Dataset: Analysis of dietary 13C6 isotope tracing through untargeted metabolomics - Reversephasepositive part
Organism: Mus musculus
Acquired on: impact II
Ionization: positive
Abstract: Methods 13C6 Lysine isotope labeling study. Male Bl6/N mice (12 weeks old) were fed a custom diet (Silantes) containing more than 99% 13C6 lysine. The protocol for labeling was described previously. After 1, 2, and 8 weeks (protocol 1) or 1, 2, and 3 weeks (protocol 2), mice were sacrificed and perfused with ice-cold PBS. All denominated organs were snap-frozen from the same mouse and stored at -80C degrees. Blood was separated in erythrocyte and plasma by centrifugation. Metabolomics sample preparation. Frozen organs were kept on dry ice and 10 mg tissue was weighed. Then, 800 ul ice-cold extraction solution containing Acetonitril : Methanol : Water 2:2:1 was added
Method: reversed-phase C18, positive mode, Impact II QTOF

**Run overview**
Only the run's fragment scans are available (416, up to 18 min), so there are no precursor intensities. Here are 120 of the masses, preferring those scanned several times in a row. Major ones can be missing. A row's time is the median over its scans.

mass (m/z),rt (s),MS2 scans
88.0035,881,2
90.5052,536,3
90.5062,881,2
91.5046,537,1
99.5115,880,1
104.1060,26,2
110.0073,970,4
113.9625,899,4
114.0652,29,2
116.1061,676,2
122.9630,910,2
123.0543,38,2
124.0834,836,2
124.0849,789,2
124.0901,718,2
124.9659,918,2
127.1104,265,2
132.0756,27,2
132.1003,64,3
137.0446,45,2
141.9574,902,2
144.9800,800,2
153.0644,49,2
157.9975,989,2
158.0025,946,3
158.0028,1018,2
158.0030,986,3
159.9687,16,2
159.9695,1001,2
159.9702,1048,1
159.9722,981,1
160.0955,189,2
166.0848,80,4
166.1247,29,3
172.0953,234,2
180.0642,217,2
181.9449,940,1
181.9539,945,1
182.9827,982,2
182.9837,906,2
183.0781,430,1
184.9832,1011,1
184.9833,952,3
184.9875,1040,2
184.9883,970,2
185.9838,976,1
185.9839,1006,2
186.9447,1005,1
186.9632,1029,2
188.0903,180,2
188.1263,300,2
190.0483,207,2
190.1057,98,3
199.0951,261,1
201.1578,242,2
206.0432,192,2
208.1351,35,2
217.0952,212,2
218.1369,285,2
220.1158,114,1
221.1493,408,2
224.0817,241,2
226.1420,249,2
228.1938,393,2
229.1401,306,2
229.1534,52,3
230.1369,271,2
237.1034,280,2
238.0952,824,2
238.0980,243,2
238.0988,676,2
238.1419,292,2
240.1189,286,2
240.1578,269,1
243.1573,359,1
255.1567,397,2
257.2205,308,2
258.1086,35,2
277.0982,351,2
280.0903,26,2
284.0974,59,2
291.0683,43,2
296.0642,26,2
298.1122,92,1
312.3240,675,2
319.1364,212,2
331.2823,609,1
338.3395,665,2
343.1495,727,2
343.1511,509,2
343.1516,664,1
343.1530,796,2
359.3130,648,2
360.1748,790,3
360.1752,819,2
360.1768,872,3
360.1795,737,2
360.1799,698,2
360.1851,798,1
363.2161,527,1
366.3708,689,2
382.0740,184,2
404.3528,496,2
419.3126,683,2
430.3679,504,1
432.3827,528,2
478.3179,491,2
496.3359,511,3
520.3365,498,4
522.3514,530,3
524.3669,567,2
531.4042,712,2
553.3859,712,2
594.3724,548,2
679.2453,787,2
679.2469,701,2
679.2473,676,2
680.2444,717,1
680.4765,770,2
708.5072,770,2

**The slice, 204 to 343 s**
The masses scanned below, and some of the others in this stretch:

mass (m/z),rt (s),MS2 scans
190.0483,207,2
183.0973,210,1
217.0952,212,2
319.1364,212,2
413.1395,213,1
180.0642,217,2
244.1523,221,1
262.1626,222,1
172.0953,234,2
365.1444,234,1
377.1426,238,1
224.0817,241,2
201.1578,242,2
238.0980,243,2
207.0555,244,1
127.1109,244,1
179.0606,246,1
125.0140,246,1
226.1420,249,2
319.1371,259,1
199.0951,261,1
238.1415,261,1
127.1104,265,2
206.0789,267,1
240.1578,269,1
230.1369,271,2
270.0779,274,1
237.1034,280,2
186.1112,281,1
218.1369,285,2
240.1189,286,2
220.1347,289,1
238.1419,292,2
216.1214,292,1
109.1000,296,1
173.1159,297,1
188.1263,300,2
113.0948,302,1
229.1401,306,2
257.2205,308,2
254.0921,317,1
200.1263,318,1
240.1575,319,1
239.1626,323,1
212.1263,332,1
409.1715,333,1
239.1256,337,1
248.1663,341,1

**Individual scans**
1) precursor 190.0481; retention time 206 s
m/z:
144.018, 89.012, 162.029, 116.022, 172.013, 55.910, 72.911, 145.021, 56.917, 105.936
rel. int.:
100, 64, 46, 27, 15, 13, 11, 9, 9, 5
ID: Tentative composition C10H8NO3+. Much of the strong signal is not assigned to this ion.

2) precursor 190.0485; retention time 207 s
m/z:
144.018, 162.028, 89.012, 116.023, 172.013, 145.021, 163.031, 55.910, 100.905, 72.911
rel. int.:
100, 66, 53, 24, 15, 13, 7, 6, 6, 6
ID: Tentative composition C10H8NO3+. Much of the strong signal is not assigned to this ion.

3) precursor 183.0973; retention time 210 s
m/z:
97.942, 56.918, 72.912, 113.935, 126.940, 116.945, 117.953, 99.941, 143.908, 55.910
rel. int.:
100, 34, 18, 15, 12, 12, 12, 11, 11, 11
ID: Tentative composition C6H11N6O+. Much of the strong signal is not assigned to this ion.

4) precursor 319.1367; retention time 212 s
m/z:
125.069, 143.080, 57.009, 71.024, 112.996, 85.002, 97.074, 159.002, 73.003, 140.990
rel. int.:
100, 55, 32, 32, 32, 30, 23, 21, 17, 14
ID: No formula scored well. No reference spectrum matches.

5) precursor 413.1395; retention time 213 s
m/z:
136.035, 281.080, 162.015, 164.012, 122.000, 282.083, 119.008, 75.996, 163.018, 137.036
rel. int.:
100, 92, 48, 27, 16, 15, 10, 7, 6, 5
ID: Tentatively N6-Threonylcarbamoyladenosine, CC(O)C(NC(=O)Nc1ncnc2c1ncn2C1OC(CO)C(O)C1O)C(=O)O (C15H20N6O8, [M+H]+). (p = 0.63). Likely class: Purine nucleosides. A better scan would help confirm this.
Possible structures for C15H20N6O8 [M+H]+ (probability): N6-Threonylcarbamoyladenosine, CC(O)C(NC(=O)Nc1ncnc2c1ncn2C1OC(CO)C(O)C1O)C(=O)O 63%; other 37%
Peak formulas, by exact mass: 119.008 C2H3N2O4+; 162.015 C3H4N3O5+

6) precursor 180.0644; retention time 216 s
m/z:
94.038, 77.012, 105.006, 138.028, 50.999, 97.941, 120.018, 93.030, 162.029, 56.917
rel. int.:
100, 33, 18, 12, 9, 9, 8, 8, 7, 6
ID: The ion is C9H10NO3+. A better scan would help confirm this. Much of the strong signal is not assigned to this ion.

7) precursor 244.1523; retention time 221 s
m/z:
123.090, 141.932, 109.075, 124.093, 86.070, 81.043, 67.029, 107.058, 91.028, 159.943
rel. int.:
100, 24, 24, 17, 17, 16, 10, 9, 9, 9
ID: No formula scored well. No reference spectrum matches.

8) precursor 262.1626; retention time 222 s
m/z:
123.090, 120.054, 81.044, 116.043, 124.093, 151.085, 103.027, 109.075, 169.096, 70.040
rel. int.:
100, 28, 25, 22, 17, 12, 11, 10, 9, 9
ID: No formula scored well. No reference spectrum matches.

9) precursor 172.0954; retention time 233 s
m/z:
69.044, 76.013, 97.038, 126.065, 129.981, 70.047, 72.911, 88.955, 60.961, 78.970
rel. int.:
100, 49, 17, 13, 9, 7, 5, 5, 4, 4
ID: The ion is C8H14NO3+. A better scan would help confirm this. Much of the strong signal is not assigned to this ion.

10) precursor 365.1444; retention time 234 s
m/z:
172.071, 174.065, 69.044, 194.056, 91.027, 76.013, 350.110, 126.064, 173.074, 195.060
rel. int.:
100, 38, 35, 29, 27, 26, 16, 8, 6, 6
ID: No formula scored well. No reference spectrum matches.

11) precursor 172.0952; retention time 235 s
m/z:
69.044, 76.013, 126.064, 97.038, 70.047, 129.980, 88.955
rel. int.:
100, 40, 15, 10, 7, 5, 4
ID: The ion is C8H14NO3+. A better scan would help confirm this. Much of the strong signal is not assigned to this ion.

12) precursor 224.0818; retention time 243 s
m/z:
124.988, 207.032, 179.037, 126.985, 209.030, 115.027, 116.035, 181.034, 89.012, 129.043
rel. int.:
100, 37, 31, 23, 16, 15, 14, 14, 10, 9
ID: The ion is C12H15ClNO+. A better scan would help confirm this. Much of the strong signal is not assigned to this ion.

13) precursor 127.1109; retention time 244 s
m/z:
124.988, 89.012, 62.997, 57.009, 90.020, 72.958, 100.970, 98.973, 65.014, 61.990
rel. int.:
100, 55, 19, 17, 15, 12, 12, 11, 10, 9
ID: Tentative composition C8H15O+. Much of the strong signal is not assigned to this ion.

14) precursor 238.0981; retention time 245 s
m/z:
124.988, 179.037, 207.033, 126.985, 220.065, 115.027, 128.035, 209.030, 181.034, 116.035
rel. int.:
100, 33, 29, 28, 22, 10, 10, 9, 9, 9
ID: Tentative composition C13H17ClNO+. A better scan would help confirm this. Much of the strong signal is not assigned to this ion.

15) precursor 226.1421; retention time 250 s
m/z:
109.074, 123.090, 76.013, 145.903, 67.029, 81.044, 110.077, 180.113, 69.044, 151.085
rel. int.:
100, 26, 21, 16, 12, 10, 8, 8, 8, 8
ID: The ion is C12H20NO3+. A better scan would help confirm this.

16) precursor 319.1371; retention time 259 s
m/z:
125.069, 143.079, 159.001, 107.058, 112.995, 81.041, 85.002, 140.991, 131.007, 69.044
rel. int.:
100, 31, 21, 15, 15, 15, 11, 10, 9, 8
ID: No formula scored well. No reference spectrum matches.

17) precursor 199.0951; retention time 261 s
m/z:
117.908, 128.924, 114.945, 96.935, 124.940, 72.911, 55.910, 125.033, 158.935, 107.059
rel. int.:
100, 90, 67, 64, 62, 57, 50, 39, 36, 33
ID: No formula scored well. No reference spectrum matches.

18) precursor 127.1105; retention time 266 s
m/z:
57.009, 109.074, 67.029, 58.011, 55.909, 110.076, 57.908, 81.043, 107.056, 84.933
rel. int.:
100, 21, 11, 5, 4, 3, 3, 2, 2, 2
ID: Tentative composition C8H15O+. A better scan would help confirm this. Much of the strong signal is not assigned to this ion.

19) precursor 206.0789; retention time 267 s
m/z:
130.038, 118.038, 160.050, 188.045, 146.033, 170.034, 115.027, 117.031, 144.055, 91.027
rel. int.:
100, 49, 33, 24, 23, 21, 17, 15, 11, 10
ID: Tentative composition C11H12NO3+. A better scan would help confirm this. Much of the strong signal is not assigned to this ion.

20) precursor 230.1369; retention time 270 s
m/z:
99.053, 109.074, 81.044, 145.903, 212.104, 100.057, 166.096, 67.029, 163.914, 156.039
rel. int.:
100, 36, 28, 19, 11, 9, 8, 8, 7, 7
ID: The ion is C11H20NO4+. A better scan would help confirm this.

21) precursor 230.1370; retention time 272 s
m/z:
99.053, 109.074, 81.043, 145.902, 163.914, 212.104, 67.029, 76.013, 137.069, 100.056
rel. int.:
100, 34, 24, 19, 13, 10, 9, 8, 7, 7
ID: The ion is C11H20NO4+. A better scan would help confirm this.

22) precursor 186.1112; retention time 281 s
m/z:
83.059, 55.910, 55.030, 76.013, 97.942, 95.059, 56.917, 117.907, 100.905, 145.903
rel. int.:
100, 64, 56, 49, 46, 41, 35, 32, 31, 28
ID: Tentative composition C9H16NO3+. Much of the strong signal is not assigned to this ion.

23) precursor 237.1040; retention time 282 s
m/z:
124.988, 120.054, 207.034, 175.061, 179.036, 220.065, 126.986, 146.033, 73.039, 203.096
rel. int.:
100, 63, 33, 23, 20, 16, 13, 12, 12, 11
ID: No formula scored well. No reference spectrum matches.

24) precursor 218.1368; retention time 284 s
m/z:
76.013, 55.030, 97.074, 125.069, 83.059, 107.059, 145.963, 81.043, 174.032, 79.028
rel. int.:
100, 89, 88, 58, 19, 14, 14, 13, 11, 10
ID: The ion is C10H20NO4+. A better scan would help confirm this. Much of the strong signal is not assigned to this ion.

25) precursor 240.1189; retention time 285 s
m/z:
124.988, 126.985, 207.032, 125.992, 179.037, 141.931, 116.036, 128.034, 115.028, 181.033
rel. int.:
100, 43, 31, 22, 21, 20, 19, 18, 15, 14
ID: The ion is C10H19NNaO4+. This ion alone may not settle the call.

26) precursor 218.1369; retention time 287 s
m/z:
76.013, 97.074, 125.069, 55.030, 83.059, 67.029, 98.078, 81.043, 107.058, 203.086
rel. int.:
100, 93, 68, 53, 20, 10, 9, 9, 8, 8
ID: The ion is C10H20NO4+. A better scan would help confirm this. Much of the strong signal is not assigned to this ion.

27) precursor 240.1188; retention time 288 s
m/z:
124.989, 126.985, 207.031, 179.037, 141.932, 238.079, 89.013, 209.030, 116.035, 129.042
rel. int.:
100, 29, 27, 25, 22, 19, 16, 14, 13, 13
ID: The ion is C10H19NNaO4+. This ion alone may not settle the call. Much of the strong signal is not assigned to this ion.

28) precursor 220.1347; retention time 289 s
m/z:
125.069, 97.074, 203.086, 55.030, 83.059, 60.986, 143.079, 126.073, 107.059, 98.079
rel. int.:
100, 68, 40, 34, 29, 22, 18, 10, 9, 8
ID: The ion is C10H22NO2S+. A better scan would help confirm this. Much of the strong signal is not assigned to this ion.

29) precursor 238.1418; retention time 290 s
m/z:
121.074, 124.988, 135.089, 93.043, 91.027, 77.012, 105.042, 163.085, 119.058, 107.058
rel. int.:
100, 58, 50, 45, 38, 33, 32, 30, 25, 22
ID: The ion is C13H20NO3+. A better scan would help confirm this.

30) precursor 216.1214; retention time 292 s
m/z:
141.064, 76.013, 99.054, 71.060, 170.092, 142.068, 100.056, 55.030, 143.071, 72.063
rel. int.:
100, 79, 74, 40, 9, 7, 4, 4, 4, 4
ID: The ion is C10H18NO4+. A better scan would help confirm this. Much of the strong signal is not assigned to this ion.

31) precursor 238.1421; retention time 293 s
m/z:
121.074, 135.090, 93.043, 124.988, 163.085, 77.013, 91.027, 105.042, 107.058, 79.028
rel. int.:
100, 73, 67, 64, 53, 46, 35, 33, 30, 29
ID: The ion is C13H20NO3+. A better scan would help confirm this.

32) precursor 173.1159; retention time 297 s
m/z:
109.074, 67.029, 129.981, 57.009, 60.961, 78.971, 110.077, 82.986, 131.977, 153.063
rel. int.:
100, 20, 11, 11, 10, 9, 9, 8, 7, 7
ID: No formula scored well. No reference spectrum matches.

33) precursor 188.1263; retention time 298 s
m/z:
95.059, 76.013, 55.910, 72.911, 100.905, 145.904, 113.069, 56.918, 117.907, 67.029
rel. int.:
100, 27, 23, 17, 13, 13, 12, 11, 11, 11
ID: The ion is C9H18NO3+. A better scan would help confirm this. Much of the strong signal is not assigned to this ion.

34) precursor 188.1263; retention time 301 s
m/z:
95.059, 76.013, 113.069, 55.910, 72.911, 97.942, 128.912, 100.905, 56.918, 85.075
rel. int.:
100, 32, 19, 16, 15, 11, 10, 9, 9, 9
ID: Tentative composition C9H18NO3+. A better scan would help confirm this.

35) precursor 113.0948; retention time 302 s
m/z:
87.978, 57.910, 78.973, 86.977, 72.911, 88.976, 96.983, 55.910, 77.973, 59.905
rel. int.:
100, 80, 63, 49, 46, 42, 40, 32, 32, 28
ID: Tentative composition C7H13O+. A better scan would help confirm this. Much of the strong signal is not assigned to this ion.

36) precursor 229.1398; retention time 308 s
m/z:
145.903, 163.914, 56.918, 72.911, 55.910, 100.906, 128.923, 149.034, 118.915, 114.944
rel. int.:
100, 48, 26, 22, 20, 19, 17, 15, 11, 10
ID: Likely inorganic or metal-containing ion. A better scan would help confirm this. (p = 0.65)

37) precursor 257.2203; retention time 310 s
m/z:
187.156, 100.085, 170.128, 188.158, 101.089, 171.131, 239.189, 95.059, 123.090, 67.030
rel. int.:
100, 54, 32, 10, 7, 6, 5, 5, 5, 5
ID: Ion C14H29N2O2+, likely [M+H]+ of C14H28N2O2; structure open. A better scan would help confirm this. (p = 0.92).
Peak formulas, by exact mass: 67.030 C3H3N2+; 95.059 C5H7N2+

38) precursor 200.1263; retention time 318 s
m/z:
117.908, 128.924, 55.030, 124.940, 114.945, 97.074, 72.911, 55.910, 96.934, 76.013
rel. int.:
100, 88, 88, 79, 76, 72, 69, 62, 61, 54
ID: Tentative composition C10H18NO3+. Much of the strong signal is not assigned to this ion.

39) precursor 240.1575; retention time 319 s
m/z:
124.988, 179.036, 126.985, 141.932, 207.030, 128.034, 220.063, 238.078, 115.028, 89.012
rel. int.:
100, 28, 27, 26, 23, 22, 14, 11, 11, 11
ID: No formula scored well. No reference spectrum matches.

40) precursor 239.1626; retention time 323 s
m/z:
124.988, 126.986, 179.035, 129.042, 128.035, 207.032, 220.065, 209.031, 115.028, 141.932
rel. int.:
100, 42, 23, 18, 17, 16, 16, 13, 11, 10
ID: No formula scored well. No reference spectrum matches.

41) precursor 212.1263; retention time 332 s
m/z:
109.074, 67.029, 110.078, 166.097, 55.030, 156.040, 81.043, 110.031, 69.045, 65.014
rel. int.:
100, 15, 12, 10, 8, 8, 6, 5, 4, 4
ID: No formula scored well. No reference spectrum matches.

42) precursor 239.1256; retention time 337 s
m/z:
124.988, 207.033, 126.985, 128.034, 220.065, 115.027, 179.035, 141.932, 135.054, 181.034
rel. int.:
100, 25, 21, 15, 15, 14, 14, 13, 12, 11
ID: No formula scored well. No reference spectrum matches.

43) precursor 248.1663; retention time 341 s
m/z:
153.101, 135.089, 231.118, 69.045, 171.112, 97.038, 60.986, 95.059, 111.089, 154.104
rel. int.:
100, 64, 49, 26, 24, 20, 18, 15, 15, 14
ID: The ion is C12H26NO2S+. A better scan would help confirm this. Much of the strong signal is not assigned to this ion.

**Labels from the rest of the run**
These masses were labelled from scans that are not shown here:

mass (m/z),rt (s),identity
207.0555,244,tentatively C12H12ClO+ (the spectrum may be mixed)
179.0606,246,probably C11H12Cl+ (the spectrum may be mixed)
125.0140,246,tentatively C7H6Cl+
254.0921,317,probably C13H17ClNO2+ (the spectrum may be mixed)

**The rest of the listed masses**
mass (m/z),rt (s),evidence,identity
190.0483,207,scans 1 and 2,tentatively C10H8NO3+ (the spectrum may be mixed)
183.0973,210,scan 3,tentatively C6H11N6O+ (the spectrum may be mixed)
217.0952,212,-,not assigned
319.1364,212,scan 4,not assigned
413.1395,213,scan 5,"tentatively N6-Threonylcarbamoyladenosine, C15H20N6O8 [M+H]+"
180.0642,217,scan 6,probably C9H10NO3+ (the spectrum may be mixed)
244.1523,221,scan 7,not assigned
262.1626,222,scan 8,not assigned
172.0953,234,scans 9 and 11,probably C8H14NO3+ (the spectrum may be mixed)
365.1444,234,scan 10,not assigned
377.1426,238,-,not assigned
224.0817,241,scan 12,probably C12H15ClNO+ (the spectrum may be mixed)
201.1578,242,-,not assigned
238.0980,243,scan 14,tentatively C13H17ClNO+ (the spectrum may be mixed)
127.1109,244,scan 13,tentatively C8H15O+ (the spectrum may be mixed)
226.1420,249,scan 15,probably C12H20NO3+
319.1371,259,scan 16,not assigned
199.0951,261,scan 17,not assigned
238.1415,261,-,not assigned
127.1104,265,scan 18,tentatively C8H15O+ (the spectrum may be mixed)
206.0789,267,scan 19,tentatively C11H12NO3+ (the spectrum may be mixed)
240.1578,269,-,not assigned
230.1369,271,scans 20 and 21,probably C11H20NO4+
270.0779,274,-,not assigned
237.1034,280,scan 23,not assigned
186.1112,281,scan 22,tentatively C9H16NO3+ (the spectrum may be mixed)
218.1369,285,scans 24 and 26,probably C10H20NO4+ (the spectrum may be mixed)
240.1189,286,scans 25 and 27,probably C10H19NNaO4+
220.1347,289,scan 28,probably C10H22NO2S+ (the spectrum may be mixed)
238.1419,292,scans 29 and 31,probably C13H20NO3+
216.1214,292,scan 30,probably C10H18NO4+ (the spectrum may be mixed)
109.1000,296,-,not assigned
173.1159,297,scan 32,not assigned
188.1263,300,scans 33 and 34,probably C9H18NO3+ (the spectrum may be mixed)
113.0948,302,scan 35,tentatively C7H13O+ (the spectrum may be mixed)
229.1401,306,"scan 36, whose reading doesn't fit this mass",not assigned
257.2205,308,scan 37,probably C14H28N2O2 [M+H]+
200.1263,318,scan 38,tentatively C10H18NO3+ (the spectrum may be mixed)
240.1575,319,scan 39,not assigned
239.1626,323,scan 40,not assigned
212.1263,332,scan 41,not assigned
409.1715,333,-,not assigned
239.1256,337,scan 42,not assigned
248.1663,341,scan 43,probably C12H26NO2S+ (the spectrum may be mixed)